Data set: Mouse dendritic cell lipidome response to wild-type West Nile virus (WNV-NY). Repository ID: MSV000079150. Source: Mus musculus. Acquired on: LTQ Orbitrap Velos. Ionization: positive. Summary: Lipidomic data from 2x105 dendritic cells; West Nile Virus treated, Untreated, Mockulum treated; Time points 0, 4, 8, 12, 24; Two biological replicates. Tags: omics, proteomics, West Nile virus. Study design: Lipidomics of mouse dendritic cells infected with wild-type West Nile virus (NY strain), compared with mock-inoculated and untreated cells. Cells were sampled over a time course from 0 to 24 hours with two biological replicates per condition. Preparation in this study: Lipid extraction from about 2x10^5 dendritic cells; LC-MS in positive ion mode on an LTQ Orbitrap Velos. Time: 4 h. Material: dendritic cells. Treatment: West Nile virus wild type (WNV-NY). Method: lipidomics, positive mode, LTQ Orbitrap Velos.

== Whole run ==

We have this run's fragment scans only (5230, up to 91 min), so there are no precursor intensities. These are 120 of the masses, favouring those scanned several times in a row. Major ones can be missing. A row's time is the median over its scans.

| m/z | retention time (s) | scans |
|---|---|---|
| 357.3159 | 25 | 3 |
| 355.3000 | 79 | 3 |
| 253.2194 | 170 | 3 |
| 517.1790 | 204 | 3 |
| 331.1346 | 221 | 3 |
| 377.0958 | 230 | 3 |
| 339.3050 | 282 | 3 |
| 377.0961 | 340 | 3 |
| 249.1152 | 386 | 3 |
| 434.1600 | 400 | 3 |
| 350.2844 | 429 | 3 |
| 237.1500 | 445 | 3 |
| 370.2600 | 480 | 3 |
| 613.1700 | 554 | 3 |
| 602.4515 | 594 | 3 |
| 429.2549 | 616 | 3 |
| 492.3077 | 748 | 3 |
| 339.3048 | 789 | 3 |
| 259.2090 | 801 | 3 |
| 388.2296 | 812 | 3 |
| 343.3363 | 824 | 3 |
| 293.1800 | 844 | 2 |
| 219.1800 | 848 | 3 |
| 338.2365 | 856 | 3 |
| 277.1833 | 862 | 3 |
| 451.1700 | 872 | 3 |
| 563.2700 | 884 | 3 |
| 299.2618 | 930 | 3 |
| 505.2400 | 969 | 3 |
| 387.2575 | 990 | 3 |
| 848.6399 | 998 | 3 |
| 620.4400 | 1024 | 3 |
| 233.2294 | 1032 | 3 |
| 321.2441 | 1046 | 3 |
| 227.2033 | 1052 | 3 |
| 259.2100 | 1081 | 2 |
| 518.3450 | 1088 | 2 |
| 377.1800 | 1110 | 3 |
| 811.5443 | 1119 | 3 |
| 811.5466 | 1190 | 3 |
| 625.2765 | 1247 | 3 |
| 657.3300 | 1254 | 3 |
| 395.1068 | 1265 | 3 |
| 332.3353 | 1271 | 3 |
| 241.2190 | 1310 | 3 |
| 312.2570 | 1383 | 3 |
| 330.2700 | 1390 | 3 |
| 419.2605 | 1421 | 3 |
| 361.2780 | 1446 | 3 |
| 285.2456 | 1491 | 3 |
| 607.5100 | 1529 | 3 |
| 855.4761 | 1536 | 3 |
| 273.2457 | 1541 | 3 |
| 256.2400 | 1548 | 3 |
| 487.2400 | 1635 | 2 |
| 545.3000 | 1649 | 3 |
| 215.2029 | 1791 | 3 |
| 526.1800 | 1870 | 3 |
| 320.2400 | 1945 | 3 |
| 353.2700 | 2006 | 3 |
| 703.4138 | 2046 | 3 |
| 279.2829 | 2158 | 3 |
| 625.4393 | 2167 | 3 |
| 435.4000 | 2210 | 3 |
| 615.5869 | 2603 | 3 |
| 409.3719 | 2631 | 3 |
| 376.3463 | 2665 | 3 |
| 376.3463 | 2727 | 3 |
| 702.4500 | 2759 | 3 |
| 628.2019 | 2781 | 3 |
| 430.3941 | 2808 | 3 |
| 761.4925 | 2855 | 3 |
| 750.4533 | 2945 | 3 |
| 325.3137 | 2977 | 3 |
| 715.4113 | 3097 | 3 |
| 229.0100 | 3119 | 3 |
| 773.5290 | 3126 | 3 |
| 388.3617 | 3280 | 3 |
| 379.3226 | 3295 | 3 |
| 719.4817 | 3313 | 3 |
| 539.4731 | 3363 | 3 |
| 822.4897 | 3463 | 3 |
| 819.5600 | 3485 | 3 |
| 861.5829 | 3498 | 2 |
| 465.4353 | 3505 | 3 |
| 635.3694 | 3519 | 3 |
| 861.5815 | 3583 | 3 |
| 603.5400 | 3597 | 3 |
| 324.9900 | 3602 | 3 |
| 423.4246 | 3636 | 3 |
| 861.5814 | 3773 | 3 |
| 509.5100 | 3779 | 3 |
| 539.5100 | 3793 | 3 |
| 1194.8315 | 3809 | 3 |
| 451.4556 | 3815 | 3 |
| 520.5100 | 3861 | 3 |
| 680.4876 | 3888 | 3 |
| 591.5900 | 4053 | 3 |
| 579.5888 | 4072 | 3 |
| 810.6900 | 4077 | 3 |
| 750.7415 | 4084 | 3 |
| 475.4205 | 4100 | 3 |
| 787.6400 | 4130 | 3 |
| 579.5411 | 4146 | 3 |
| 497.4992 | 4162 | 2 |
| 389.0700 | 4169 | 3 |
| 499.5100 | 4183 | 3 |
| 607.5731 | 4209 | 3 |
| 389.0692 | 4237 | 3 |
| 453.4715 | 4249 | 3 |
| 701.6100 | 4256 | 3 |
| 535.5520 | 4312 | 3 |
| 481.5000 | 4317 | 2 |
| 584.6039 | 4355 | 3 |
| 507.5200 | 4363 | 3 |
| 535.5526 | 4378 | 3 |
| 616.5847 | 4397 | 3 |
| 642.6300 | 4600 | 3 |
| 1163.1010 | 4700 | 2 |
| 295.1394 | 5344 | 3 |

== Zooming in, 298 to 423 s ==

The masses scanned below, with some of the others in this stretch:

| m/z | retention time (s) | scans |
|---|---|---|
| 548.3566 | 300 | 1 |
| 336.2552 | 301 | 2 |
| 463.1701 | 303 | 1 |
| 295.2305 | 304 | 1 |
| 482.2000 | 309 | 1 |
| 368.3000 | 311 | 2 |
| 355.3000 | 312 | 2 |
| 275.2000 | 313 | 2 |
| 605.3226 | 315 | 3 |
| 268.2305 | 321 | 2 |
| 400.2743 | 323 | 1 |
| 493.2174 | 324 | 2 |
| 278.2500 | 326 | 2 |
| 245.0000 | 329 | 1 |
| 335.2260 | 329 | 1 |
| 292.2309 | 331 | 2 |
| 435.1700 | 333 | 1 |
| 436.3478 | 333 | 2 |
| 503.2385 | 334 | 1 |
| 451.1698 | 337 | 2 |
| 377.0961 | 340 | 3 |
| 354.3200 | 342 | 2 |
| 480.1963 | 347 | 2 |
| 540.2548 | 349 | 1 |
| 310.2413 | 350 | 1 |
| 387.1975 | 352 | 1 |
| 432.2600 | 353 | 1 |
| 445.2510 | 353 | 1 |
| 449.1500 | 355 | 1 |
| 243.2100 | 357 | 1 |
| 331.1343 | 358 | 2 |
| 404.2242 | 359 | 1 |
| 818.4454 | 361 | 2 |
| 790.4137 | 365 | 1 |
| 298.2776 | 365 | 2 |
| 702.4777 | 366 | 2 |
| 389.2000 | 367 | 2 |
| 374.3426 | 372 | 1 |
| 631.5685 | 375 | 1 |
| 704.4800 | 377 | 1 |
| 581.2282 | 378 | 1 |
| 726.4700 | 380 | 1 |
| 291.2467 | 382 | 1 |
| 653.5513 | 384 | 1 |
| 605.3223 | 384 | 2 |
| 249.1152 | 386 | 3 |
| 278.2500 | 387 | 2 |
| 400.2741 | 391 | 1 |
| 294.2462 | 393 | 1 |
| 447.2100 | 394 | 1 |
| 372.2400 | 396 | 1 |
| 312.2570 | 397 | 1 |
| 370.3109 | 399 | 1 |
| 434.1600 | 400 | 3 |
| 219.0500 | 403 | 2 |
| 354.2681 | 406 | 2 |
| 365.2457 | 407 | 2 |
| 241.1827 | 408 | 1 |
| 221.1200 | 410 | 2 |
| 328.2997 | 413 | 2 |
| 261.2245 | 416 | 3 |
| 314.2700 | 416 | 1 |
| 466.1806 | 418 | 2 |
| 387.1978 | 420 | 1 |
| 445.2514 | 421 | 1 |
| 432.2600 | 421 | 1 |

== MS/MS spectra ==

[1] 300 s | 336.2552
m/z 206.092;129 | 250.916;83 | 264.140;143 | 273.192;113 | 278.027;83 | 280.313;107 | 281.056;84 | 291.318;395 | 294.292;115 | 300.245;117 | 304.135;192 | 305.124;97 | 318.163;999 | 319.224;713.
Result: Best ion formula, uncertain: C20H34NO3+.

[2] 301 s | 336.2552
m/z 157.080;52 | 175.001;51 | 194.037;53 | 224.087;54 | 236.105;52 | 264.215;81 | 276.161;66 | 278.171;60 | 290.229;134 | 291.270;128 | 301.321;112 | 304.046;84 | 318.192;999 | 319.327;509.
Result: Best ion formula, uncertain: C20H34NO3+. Much of the strong signal is not assigned to this ion.

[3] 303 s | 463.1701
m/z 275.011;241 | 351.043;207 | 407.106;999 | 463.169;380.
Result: Precursor loses C4H8 to 407.106. Ranked ion formulas (unconfirmed): C17H27N4O11+, score 0.12.

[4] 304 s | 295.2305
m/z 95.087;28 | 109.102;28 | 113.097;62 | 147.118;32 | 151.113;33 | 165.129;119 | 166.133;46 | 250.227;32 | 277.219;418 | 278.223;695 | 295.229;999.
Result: Ion C18H31O3+, likely [M+H]+ of C18H30O3; structure open.

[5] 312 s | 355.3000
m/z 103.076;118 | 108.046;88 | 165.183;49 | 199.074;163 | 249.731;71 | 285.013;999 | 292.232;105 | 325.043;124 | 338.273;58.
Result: Likely siloxane background ion.

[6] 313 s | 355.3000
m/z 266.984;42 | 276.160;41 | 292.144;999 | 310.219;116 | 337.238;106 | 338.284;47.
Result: Likely siloxane background ion. This scan alone may not settle the call.

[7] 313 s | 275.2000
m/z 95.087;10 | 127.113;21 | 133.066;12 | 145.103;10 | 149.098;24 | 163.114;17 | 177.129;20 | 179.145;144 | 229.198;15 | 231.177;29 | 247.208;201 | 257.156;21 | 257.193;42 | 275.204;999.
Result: Best ion formula, uncertain: C18H27O2+.
Peak formulas, by exact mass:
- 275.204 = C18H27O2+ precursor
- 257.193 = C18H25O+ loss of H2O
- 247.208 = C17H27O+ loss of CO
- 231.177 = C16H23O+ loss of C2H4O
- 229.198 = C17H25+ loss of CH2O2
- 179.145 = C12H19O+ loss of C6H8O
- 177.129 = C12H17O+ loss of C6H10O
- 163.114 = C11H15O+
- 149.098 = C10H13O+
- 145.103 = C11H13+
- 133.066 = C9H9O+
- 127.113 = C8H15O+
- 95.087 = C7H11+

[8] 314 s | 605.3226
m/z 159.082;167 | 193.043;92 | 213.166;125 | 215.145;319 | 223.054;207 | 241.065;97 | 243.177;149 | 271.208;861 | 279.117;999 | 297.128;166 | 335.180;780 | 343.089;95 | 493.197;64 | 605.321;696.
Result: [M+H]+ of C33H50O6P2: Bis (2,4-di-tert-butylphenyl) pentaerythritol diphosphite, CC(C)(C)c1ccc(OP2OCC3(CO2)COP(Oc2ccc(C(C)(C)C)cc2C(C)(C)C)OC3)c(C(C)(C)C)c1, or an isomer much like it. Likely class: Benzene and substituted derivatives.
Peak formulas, by exact mass:
- 605.321 = C33H51O6P2+ precursor
- 493.197 = C25H35O6P2+
- 343.089 = C15H21O5P2+
- 271.208 = C19H27O+
- 243.177 = C17H23O+
- 215.145 = C15H19O+
- 213.166 = C16H21+
- 159.082 = C11H11O+
Ranked candidates for C33H50O6P2 [M+H]+:
- Bis (2,4-di-tert-butylphenyl) pentaerythritol diphosphite, CC(C)(C)c1ccc(OP2OCC3(CO2)COP(Oc2ccc(C(C)(C)C)cc2C(C)(C)C)OC3)c(C(C)(C)C)c1, p=0.38
- something else, p=0.62

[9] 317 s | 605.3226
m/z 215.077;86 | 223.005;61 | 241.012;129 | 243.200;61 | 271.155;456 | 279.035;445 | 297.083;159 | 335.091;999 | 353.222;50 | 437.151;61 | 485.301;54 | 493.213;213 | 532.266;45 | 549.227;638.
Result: Composition C33H51O6P2+; not identified further. This scan alone may not settle the call. Much of the strong signal is not assigned to this ion.

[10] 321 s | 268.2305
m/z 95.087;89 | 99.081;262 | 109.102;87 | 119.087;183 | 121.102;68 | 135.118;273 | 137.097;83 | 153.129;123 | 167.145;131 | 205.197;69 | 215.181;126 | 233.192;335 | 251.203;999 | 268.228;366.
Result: Composition C16H30NO2+; not identified further.
Peak formulas, by exact mass:
- 268.228 = C16H30NO2+ precursor
- 251.203 = C16H27O2+ loss of NH3
- 233.192 = C16H25O+ loss of H2O + NH3
- 215.181 = C16H23+ loss of 2 H2O + NH3
- 205.197 = C15H25+ loss of CH5NO2
- 167.145 = C11H19O+
- 153.129 = C10H17O+
- 137.097 = C9H13O+
- 135.118 = C10H15+
- 121.102 = C9H13+
- 119.087 = C9H11+
- 109.102 = C8H13+
- 99.081 = C6H11O+
- 95.087 = C7H11+

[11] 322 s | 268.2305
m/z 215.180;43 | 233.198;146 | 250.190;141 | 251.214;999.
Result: Composition C16H30NO2+; not identified further. This scan alone may not settle the call. Much of the strong signal is not assigned to this ion.

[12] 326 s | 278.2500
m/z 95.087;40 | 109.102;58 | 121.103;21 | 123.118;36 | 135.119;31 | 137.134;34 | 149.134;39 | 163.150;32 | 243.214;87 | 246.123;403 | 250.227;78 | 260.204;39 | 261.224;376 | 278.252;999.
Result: Composition C18H32NO+; not identified further.
Peak formulas, by exact mass:
- 278.252 = C18H32NO+ precursor
- 261.224 = C18H29O+ loss of NH3
- 243.214 = C18H27+ loss of H2O + NH3
- 163.150 = C12H19+
- 149.134 = C11H17+
- 137.134 = C10H17+
- 135.119 = C10H15+
- 123.118 = C9H15+
- 121.103 = C9H13+
- 109.102 = C8H13+
- 95.087 = C7H11+

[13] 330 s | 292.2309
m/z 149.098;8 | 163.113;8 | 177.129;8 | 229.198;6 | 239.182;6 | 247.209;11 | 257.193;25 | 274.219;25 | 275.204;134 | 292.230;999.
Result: Composition C18H30NO2+; not identified further.
Peak formulas, by exact mass:
- 292.230 = C18H30NO2+ precursor
- 275.204 = C18H27O2+ loss of NH3
- 274.219 = C18H28NO+ loss of H2O
- 257.193 = C18H25O+ loss of H2O + NH3
- 247.209 = C17H27O+ loss of CH3NO
- 239.182 = C18H23+ loss of 2 H2O + NH3
- 229.198 = C17H25+ loss of CH5NO2
- 177.129 = C12H17O+
- 163.113 = C11H15O+
- 149.098 = C10H13O+

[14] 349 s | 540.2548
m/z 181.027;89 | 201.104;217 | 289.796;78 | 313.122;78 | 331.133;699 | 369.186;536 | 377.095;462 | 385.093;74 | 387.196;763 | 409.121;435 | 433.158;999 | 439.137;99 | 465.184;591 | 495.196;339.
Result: Precursor loses C2H7N to 495.196. Ranked ion formulas (unconfirmed): C30H39NO6P+, score 0.10.

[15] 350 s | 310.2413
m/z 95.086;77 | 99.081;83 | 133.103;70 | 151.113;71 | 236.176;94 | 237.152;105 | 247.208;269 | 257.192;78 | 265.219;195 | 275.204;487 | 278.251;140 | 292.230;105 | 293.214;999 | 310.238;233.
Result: Composition C18H32NO3+; not identified further.
Peak formulas, by exact mass:
- 310.238 = C18H32NO3+ precursor
- 293.214 = C18H29O3+ loss of NH3
- 292.230 = C18H30NO2+ loss of H2O
- 275.204 = C18H27O2+ loss of H2O + NH3
- 265.219 = C17H29O2+ loss of CH3NO
- 257.192 = C18H25O+ loss of 2 H2O + NH3
- 247.208 = C17H27O+ loss of CH5NO2
- 237.152 = C14H21O3+ loss of C4H11N
- 151.113 = C10H15O+
- 133.103 = C10H13+
- 99.081 = C6H11O+
- 95.086 = C7H11+

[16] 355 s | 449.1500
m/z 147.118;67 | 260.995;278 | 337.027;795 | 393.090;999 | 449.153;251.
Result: Precursor loses C4H8 to 393.090. Ranked ion formulas (unconfirmed): C21H26N2O7P+, score 0.08.

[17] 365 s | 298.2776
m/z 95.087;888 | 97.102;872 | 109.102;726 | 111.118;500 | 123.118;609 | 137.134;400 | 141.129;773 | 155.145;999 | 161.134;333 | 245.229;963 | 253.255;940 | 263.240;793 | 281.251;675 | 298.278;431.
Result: Composition C18H36NO2+; not identified further.
Peak formulas, by exact mass:
- 298.278 = C18H36NO2+ precursor
- 281.251 = C18H33O2+ loss of NH3
- 263.240 = C18H31O+ loss of H2O + NH3
- 253.255 = C17H33O+ loss of CH3NO
- 245.229 = C18H29+ loss of 2 H2O + NH3
- 161.134 = C12H17+
- 155.145 = C10H19O+
- 141.129 = C9H17O+
- 137.134 = C10H17+
- 123.118 = C9H15+
- 111.118 = C8H15+
- 109.102 = C8H13+
- 97.102 = C7H13+
- 95.087 = C7H11+

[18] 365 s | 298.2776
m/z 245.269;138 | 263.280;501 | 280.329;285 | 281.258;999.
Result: Composition C18H36NO2+; not identified further. This scan alone may not settle the call. Much of the strong signal is not assigned to this ion.

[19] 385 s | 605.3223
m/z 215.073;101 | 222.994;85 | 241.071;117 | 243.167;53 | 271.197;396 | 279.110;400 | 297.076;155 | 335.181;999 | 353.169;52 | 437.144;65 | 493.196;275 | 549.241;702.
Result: [M+H]+ of C33H50O6P2, probably Bis (2,4-di-tert-butylphenyl) pentaerythritol diphosphite, CC(C)(C)c1ccc(OP2OCC3(CO2)COP(Oc2ccc(C(C)(C)C)cc2C(C)(C)C)OC3)c(C(C)(C)C)c1. Likely class: Benzene and substituted derivatives. This scan alone may not settle the call.
Peak formulas, by exact mass:
- 493.196 = C25H35O6P2+
Ranked candidates for C33H50O6P2 [M+H]+:
- Bis (2,4-di-tert-butylphenyl) pentaerythritol diphosphite, CC(C)(C)c1ccc(OP2OCC3(CO2)COP(Oc2ccc(C(C)(C)C)cc2C(C)(C)C)OC3)c(C(C)(C)C)c1, p=0.73
- something else, p=0.27

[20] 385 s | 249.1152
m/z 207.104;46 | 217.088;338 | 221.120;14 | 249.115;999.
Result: Best ion formula, uncertain: C14H17O4+.
Peak formulas, by exact mass:
- 249.115 = C14H17O4+ precursor
- 221.120 = C13H17O3+ loss of CO
- 217.088 = C13H13O3+ loss of CH4O
- 207.104 = C12H15O3+ loss of C2H2O

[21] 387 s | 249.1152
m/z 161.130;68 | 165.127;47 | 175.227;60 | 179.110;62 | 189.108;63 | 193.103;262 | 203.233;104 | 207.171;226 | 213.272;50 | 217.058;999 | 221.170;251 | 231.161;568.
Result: Best ion formula, uncertain: C14H17O4+. This scan alone may not settle the call. Much of the strong signal is not assigned to this ion.

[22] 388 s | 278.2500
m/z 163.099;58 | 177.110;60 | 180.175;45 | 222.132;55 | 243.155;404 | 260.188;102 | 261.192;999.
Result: Composition C18H32NO+; not identified further. This scan alone may not settle the call. Much of the strong signal is not assigned to this ion.

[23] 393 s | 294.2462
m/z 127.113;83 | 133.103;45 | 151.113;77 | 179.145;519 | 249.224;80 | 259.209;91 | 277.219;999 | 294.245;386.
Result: Best ion formula, uncertain: C18H32NO2+.
Peak formulas, by exact mass:
- 294.245 = C18H32NO2+ precursor
- 277.219 = C18H29O2+ loss of NH3
- 259.209 = C18H27O+ loss of H2O + NH3
- 249.224 = C17H29O+ loss of CH3NO
- 179.145 = C12H19O+
- 151.113 = C10H15O+
- 133.103 = C10H13+
- 127.113 = C8H15O+

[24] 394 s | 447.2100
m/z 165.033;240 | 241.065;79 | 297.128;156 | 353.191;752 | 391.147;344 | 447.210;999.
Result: Precursor loses C4H8 to 391.147. Ranked ion formulas (unconfirmed): C22H31N4O4S+, score 0.11.

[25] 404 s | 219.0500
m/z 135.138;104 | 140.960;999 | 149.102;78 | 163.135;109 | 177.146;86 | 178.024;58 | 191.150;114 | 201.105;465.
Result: Composition C12H11O2S+; not identified further. This scan alone may not settle the call. Much of the strong signal is not assigned to this ion.

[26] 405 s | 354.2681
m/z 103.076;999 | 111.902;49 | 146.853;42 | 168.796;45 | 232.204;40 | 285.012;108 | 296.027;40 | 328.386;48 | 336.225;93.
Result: Best ion formula, uncertain: C20H36NO4+.
Peak formulas, by exact mass:
- 103.076 = C5H11O2+

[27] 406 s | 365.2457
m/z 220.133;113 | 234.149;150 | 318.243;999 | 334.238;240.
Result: Ranked ion formulas (unconfirmed): C20H33N2O4+, score 0.66. The first would be C20H32N2O4 as [M+H]+. Under C20H33N2O4+: assigned ions: 234.149 C14H20NO2+, 220.133 C13H18NO2+.

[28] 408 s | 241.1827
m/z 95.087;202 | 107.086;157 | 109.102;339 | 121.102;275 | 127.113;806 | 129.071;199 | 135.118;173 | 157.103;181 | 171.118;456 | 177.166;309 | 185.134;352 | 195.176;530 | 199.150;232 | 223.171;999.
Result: Ion C14H25O3+, likely [M+H]+ of C14H24O3; structure open.
Peak formulas, by exact mass:
- 223.171 = C14H23O2+ loss of H2O
- 195.176 = C13H23O+ loss of CH2O2
- 177.166 = C13H21+ loss of CH2O2 + H2O
- 171.118 = C13H15+
- 157.103 = C12H13+
- 135.118 = C10H15+
- 129.071 = C10H9+
- 127.113 = C8H15O+
- 121.102 = C9H13+
- 109.102 = C8H13+
- 107.086 = C8H11+
- 95.087 = C7H11+

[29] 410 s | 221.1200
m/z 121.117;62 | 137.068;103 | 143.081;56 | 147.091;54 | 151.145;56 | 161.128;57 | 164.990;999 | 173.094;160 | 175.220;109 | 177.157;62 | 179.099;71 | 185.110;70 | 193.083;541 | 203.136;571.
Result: Composition C13H17O3+; not identified further. This scan alone may not settle the call. Much of the strong signal is not assigned to this ion.

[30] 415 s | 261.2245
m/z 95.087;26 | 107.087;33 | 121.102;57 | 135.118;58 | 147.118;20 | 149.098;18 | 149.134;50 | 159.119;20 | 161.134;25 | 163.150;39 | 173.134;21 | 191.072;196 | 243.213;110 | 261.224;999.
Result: Composition C18H29O+; not identified further.
Peak formulas, by exact mass:
- 261.224 = C18H29O+ precursor
- 243.213 = C18H27+ loss of H2O
- 173.134 = C13H17+ loss of C5H12O
- 163.150 = C12H19+ loss of C6H10O
- 161.134 = C12H17+
- 159.119 = C12H15+
- 149.134 = C11H17+
- 149.098 = C10H13O+
- 147.118 = C11H15+
- 135.118 = C10H15+
- 121.102 = C9H13+
- 107.087 = C8H11+
- 95.087 = C7H11+

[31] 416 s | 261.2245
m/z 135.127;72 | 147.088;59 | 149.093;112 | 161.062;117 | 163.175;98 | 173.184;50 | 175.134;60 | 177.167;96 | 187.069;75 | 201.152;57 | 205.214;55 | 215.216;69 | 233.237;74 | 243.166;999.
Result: Composition C18H29O+; not identified further. This scan alone may not settle the call. Much of the strong signal is not assigned to this ion.

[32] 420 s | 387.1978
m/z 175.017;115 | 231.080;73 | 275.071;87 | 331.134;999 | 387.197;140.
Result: Precursor loses C4H8 to 331.134. Ranked ion formulas (unconfirmed): C18H31N2O5S+, score 0.11.

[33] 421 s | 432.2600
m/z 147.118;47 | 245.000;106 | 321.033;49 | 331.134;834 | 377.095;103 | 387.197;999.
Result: Ranked ion formulas (unconfirmed): C28H34NO3+, score 0.09.

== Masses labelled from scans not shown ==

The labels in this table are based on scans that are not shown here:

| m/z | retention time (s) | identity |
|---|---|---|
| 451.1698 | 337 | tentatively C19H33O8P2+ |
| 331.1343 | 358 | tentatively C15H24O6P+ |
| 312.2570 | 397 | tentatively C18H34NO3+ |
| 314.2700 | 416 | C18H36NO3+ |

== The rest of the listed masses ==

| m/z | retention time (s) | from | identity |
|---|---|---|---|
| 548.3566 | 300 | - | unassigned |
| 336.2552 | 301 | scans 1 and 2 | tentatively C20H34NO3+ |
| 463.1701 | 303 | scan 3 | unassigned |
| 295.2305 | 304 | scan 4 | probably C18H30O3 [M+H]+ |
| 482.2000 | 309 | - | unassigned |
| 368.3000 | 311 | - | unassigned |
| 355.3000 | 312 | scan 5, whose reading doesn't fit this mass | unassigned |
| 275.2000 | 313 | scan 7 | tentatively C18H27O2+ |
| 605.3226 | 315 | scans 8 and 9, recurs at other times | Bis (2,4-di-tert-butylphenyl) pentaerythritol diphosphite or an isomer, C33H50O6P2 [M+H]+, usually a lab contaminant (perhaps background, or a peak's tail) |
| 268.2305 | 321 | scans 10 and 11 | C16H30NO2+ |
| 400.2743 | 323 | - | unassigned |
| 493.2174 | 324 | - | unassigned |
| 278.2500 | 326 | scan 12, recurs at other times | C18H32NO+ (perhaps background, or a peak's tail) |
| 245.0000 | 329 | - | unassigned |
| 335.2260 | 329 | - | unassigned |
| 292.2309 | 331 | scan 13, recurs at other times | C18H30NO2+ (perhaps background, or a peak's tail) |
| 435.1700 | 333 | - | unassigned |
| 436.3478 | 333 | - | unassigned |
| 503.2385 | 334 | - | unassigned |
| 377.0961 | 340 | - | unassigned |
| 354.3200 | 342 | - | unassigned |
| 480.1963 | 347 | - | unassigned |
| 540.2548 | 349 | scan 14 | unassigned |
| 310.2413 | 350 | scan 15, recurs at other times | C18H32NO3+ (perhaps background, or a peak's tail) |
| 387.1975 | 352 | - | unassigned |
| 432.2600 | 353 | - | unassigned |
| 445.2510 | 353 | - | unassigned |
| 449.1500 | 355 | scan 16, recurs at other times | unassigned (perhaps background, or a peak's tail) |
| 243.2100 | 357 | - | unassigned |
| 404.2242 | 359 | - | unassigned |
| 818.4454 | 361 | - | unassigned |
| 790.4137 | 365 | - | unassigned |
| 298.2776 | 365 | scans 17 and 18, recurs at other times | C18H36NO2+ (perhaps background, or a peak's tail) |
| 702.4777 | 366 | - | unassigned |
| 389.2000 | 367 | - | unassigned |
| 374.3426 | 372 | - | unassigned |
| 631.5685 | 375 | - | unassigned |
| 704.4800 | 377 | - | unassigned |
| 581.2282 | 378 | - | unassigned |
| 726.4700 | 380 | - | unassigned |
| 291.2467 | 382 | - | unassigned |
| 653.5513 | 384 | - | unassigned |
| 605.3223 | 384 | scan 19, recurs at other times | likely Bis (2,4-di-tert-butylphenyl) pentaerythritol diphosphite, C33H50O6P2 [M+H]+, usually a lab contaminant (perhaps background, or a peak's tail) |
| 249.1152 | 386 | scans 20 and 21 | tentatively C14H17O4+ |
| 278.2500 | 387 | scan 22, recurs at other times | probably C18H32NO+ (the spectrum may be mixed) (perhaps background, or a peak's tail) |
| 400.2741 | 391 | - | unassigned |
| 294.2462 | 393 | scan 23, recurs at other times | tentatively C18H32NO2+ (perhaps background, or a peak's tail) |
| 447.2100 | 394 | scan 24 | unassigned |
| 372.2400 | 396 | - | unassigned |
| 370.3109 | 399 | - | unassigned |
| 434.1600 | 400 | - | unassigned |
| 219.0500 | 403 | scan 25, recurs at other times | probably C12H11O2S+ (the spectrum may be mixed) (perhaps background, or a peak's tail) |
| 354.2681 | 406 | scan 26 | tentatively C20H36NO4+ |
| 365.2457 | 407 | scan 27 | unassigned |
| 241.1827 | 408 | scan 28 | probably C14H24O3 [M+H]+ |
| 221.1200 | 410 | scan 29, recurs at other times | probably C13H17O3+ (the spectrum may be mixed) (perhaps background, or a peak's tail) |
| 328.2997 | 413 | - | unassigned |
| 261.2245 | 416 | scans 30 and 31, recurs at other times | C18H29O+ (perhaps background, or a peak's tail) |
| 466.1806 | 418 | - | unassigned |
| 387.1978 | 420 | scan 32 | unassigned |
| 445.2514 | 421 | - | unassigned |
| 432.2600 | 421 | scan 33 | unassigned |